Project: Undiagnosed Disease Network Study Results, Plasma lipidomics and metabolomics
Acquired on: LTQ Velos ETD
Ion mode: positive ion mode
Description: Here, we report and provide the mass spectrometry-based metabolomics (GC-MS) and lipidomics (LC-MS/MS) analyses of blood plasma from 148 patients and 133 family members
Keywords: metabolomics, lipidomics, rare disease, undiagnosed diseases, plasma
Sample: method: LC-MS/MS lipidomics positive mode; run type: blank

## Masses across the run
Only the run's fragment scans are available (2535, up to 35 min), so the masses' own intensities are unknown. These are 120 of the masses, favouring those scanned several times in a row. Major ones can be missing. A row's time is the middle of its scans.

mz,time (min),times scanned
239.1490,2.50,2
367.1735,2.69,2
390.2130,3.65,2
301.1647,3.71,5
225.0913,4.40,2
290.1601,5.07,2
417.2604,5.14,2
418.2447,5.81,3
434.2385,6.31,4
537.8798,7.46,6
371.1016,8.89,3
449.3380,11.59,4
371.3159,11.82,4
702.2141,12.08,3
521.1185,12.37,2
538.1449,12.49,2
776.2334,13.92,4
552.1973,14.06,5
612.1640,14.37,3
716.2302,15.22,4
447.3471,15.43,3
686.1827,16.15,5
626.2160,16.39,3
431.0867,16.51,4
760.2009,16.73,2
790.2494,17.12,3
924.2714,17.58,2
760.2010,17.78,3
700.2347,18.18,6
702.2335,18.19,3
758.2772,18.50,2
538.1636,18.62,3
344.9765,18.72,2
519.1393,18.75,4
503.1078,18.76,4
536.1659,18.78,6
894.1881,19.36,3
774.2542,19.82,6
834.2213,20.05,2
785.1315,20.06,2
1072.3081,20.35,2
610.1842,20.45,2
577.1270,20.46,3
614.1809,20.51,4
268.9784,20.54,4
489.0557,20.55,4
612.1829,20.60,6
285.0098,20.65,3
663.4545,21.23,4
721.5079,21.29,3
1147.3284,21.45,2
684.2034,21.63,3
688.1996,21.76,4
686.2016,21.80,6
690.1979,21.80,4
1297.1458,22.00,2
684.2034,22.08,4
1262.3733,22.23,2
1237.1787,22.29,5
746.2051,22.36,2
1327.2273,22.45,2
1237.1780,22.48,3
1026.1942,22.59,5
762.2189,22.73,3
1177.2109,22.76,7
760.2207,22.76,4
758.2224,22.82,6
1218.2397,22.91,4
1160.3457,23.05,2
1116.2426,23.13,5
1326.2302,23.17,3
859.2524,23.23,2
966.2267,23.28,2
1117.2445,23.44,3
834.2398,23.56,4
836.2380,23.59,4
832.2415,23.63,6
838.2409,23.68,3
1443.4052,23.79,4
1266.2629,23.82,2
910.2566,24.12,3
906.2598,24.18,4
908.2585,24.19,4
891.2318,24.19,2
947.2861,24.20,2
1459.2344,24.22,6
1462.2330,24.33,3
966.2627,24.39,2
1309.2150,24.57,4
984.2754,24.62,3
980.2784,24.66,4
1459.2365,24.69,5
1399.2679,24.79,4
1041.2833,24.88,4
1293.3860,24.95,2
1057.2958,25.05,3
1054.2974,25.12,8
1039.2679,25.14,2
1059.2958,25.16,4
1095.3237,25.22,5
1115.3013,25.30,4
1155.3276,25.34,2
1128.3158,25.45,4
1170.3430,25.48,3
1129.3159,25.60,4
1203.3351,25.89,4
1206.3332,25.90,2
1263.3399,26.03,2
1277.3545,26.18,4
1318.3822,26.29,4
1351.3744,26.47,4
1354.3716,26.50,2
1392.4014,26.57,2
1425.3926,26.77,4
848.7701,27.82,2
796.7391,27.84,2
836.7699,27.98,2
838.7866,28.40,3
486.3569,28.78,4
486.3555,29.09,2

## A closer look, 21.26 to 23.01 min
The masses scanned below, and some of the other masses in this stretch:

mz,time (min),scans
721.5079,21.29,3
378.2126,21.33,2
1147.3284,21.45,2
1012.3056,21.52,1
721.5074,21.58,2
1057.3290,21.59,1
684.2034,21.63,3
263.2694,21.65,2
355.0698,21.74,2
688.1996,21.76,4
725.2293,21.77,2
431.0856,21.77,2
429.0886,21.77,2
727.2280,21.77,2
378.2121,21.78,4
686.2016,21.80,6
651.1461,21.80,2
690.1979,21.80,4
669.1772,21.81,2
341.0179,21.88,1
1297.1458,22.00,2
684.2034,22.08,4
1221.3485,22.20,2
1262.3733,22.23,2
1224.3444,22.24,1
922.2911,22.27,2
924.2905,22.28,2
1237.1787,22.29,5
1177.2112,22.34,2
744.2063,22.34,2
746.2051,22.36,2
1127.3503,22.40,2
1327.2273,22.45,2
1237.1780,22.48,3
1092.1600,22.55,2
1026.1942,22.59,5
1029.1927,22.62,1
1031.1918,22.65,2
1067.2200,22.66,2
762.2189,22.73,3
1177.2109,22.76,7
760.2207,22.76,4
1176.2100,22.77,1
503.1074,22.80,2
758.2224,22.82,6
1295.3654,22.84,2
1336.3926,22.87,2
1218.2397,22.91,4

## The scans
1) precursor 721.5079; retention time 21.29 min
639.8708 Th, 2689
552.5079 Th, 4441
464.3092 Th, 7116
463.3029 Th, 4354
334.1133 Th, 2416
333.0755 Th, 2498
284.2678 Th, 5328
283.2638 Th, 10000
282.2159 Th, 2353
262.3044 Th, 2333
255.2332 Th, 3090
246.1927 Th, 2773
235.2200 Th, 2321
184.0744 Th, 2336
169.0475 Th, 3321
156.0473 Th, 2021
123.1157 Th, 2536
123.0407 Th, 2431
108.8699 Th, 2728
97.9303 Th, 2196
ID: Ion formula probably C38H73O12+. This scan alone may not settle the call.

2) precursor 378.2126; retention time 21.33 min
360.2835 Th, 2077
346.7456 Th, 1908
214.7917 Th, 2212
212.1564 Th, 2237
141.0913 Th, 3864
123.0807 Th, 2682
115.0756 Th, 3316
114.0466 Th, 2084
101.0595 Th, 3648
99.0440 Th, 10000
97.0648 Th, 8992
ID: Ion formula probably C17H32NO8+. The call may need more than this one scan.
Peak formulas, by exact mass:
  212.1564: C16H20+•
  141.0913: C8H13O2+
  123.0807: C8H11O+
  115.0756: C6H11O2+
  114.0466: C9H6+•
  101.0595: C5H9O2+
  99.0440: C5H7O2+
  97.0648: C6H9O+

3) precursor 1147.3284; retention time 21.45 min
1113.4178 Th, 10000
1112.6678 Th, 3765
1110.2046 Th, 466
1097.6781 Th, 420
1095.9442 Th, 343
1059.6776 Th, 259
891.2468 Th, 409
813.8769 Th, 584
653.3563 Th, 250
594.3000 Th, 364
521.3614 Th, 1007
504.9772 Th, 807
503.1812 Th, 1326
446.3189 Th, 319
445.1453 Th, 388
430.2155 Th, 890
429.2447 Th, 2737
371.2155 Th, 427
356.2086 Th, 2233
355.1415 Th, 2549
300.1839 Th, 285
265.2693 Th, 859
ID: Ion formula probably C54H60NaO26+. Much of the strong signal is not assigned to this ion.

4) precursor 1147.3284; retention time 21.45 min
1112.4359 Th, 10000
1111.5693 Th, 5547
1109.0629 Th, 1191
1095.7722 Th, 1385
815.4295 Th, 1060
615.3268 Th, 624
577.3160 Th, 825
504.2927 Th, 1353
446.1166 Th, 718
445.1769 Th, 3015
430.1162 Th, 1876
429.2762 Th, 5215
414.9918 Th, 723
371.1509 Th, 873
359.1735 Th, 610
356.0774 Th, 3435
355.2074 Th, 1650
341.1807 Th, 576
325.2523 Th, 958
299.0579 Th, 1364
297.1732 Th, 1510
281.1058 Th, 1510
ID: Ion formula probably C54H60NaO26+.

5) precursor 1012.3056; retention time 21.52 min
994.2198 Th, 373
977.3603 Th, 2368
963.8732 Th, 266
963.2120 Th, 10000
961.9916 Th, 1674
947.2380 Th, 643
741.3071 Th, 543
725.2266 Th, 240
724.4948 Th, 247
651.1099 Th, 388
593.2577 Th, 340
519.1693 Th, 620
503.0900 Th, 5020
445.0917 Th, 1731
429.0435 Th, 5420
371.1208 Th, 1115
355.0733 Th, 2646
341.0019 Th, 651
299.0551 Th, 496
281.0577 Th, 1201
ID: Reads as siloxane background ion. This scan alone may not settle the call.

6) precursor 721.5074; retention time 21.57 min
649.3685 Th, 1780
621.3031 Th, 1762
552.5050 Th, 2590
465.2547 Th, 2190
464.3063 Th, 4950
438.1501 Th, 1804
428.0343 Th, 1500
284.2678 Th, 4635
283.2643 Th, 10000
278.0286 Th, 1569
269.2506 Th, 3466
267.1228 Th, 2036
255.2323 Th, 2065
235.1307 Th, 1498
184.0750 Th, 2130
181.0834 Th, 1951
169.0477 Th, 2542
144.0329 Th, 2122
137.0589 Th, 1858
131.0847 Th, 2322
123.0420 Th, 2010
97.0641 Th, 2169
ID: Ion formula probably C38H73O12+. This scan alone may not settle the call.

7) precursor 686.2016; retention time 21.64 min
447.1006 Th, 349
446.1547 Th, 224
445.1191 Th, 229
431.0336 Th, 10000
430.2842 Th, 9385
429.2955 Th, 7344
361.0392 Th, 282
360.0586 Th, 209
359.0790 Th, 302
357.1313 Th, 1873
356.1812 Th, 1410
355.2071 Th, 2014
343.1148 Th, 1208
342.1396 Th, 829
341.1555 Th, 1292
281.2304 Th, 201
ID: Reads as siloxane background ion. This scan alone may not settle the call.

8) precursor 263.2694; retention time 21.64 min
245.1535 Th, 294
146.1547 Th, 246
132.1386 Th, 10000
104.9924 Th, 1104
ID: Ion formula probably C14H35N2O2+.
Peak formulas, by exact mass:
  132.1386: C7H18NO+

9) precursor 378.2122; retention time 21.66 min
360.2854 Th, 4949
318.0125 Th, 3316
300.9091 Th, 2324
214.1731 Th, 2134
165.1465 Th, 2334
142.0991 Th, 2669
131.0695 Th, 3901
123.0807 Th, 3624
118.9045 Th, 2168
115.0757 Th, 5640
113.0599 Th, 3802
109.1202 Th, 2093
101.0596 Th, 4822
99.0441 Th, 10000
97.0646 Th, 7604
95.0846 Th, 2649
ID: Ion formula probably C17H32NO8+. The call may need more than this one scan.
Peak formulas, by exact mass:
  131.0695: C6H11O3+
  123.0807: C8H11O+
  115.0757: C6H11O2+
  113.0599: C6H9O2+
  101.0596: C5H9O2+
  99.0441: C5H7O2+
  97.0646: C6H9O+

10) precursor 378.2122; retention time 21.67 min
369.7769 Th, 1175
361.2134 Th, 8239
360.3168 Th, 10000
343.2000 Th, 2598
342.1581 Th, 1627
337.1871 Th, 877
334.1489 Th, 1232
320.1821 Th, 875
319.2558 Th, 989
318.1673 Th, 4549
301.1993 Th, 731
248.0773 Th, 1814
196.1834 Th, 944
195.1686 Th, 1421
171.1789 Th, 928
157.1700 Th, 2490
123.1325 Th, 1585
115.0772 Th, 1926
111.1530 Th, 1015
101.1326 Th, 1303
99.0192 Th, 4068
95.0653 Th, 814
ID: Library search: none. No formula scored well. Small ions: 157.1700 C9H21N2+, 101.1326 C7H17+, 99.0192 C3H3N2O2+.

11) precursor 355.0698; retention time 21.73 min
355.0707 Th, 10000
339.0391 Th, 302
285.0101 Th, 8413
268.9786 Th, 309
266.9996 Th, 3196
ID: Reads as siloxane background ion.

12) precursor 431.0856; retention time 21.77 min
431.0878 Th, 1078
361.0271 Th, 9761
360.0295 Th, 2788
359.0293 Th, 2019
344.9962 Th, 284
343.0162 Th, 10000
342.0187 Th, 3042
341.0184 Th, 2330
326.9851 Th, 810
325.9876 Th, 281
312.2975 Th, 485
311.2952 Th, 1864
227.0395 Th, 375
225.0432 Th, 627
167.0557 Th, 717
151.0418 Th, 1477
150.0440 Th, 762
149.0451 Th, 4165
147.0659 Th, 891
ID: Reads as metal adduct ion.

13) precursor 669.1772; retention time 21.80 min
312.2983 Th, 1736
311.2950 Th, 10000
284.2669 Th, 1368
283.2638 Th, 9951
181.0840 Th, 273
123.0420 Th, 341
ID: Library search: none. Formula candidates: C24H39NaO18P+, score 0.50. The first would be C24H39O18P as [M+Na]+.

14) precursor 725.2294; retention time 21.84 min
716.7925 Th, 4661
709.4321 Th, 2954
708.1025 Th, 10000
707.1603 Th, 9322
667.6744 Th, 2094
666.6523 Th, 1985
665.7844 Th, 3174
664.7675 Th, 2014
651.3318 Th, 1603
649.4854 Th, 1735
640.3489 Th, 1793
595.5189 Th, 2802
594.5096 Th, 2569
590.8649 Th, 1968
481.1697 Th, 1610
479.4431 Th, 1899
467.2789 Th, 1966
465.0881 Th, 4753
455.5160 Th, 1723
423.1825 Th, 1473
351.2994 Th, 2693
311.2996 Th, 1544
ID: Ion formula probably C33H41O18+. Much of the strong signal is not assigned to this ion.

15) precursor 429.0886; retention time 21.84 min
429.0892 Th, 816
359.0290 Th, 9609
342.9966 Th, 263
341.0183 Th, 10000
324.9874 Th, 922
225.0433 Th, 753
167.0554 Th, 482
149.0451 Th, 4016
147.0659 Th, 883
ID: Reads as siloxane background ion.

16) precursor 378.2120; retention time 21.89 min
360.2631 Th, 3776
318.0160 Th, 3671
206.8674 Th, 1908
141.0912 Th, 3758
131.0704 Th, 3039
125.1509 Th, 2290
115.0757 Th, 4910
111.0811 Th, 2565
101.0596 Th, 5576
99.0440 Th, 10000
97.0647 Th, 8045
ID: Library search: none. Formula candidates: C17H32NO8+, score 0.72. The first would be C17H28O8 as [M+NH4]+. If C17H32NO8+: fragments: 141.0912 C8H13O2+, 131.0704 C6H11O3+, 115.0757 C6H11O2+, 111.0811 C7H11O+, 101.0596 C5H9O2+, 99.0440 C5H7O2+, 97.0647 C6H9O+.

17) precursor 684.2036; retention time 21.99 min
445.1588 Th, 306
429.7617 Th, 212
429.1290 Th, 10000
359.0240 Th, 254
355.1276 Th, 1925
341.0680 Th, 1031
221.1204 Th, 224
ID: Reads as siloxane background ion. This scan alone may not settle the call.

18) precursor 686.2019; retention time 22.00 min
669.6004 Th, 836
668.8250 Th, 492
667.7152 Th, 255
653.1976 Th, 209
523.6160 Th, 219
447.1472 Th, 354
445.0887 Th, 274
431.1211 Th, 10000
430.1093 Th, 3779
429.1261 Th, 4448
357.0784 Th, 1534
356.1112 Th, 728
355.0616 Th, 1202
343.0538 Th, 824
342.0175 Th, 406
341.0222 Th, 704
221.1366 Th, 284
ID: Reads as siloxane background ion. This scan alone may not settle the call.

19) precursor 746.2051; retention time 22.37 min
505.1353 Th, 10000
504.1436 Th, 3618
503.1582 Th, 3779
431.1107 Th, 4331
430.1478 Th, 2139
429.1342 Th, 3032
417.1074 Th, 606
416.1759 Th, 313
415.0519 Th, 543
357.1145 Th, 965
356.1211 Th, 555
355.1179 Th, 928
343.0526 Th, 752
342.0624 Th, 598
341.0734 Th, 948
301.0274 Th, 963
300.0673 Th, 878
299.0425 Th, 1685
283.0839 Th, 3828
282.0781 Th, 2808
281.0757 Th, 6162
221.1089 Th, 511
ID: Reads as siloxane background ion. This scan alone may not settle the call.

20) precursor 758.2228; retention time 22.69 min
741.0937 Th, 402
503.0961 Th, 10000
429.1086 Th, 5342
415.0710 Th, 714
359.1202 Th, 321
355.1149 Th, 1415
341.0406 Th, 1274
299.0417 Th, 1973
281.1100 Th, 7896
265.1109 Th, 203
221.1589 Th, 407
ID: Reads as siloxane background ion. This scan alone may not settle the call.

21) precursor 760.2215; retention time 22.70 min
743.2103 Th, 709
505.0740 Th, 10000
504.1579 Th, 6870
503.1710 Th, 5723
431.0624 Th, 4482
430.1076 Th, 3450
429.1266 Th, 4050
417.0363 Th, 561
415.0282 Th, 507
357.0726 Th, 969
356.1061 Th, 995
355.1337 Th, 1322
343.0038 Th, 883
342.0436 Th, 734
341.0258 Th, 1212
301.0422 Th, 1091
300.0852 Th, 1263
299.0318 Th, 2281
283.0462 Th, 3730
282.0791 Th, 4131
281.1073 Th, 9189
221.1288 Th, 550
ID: Reads as siloxane background ion. This scan alone may not settle the call.

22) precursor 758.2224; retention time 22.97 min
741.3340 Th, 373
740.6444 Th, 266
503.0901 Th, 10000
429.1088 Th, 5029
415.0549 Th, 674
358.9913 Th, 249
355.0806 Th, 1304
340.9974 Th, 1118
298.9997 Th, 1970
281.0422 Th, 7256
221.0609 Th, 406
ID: Reads as siloxane background ion. This scan alone may not settle the call.

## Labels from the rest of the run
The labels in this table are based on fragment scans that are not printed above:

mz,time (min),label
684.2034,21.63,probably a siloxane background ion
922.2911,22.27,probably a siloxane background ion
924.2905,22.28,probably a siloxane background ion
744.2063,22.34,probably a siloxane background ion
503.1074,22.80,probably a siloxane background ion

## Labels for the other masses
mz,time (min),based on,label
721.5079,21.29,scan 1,tentatively C38H73O12+
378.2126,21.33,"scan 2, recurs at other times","tentatively C17H32NO8+ (perhaps background, or a peak's tail)"
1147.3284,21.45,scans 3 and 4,tentatively C54H60NaO26+ (the spectrum may be mixed)
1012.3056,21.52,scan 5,probably a siloxane background ion
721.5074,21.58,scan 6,tentatively C38H73O12+
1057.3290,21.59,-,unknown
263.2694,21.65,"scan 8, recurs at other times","tentatively C14H35N2O2+ (perhaps background, or a peak's tail)"
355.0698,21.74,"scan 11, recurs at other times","probably a siloxane background ion (perhaps background, or a peak's tail)"
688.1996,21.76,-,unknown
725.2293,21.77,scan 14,tentatively C33H41O18+ (the spectrum may be mixed)
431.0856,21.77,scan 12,probably a metal adduct ion
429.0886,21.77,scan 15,probably a siloxane background ion
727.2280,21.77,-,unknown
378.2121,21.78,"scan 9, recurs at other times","tentatively C17H32NO8+ (perhaps background, or a peak's tail)"
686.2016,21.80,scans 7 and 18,probably a siloxane background ion
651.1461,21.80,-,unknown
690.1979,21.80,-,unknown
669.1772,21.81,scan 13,unknown
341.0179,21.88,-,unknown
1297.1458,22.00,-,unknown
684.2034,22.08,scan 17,probably a siloxane background ion
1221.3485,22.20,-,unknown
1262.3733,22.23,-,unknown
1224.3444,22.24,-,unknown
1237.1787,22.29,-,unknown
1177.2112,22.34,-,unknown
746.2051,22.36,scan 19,probably a siloxane background ion
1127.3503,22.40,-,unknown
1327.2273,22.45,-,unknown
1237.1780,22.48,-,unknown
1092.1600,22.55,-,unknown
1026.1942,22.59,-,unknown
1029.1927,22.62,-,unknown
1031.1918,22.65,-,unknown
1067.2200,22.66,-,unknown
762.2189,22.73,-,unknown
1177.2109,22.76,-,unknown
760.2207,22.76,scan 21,probably a siloxane background ion
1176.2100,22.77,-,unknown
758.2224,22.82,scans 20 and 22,probably a siloxane background ion
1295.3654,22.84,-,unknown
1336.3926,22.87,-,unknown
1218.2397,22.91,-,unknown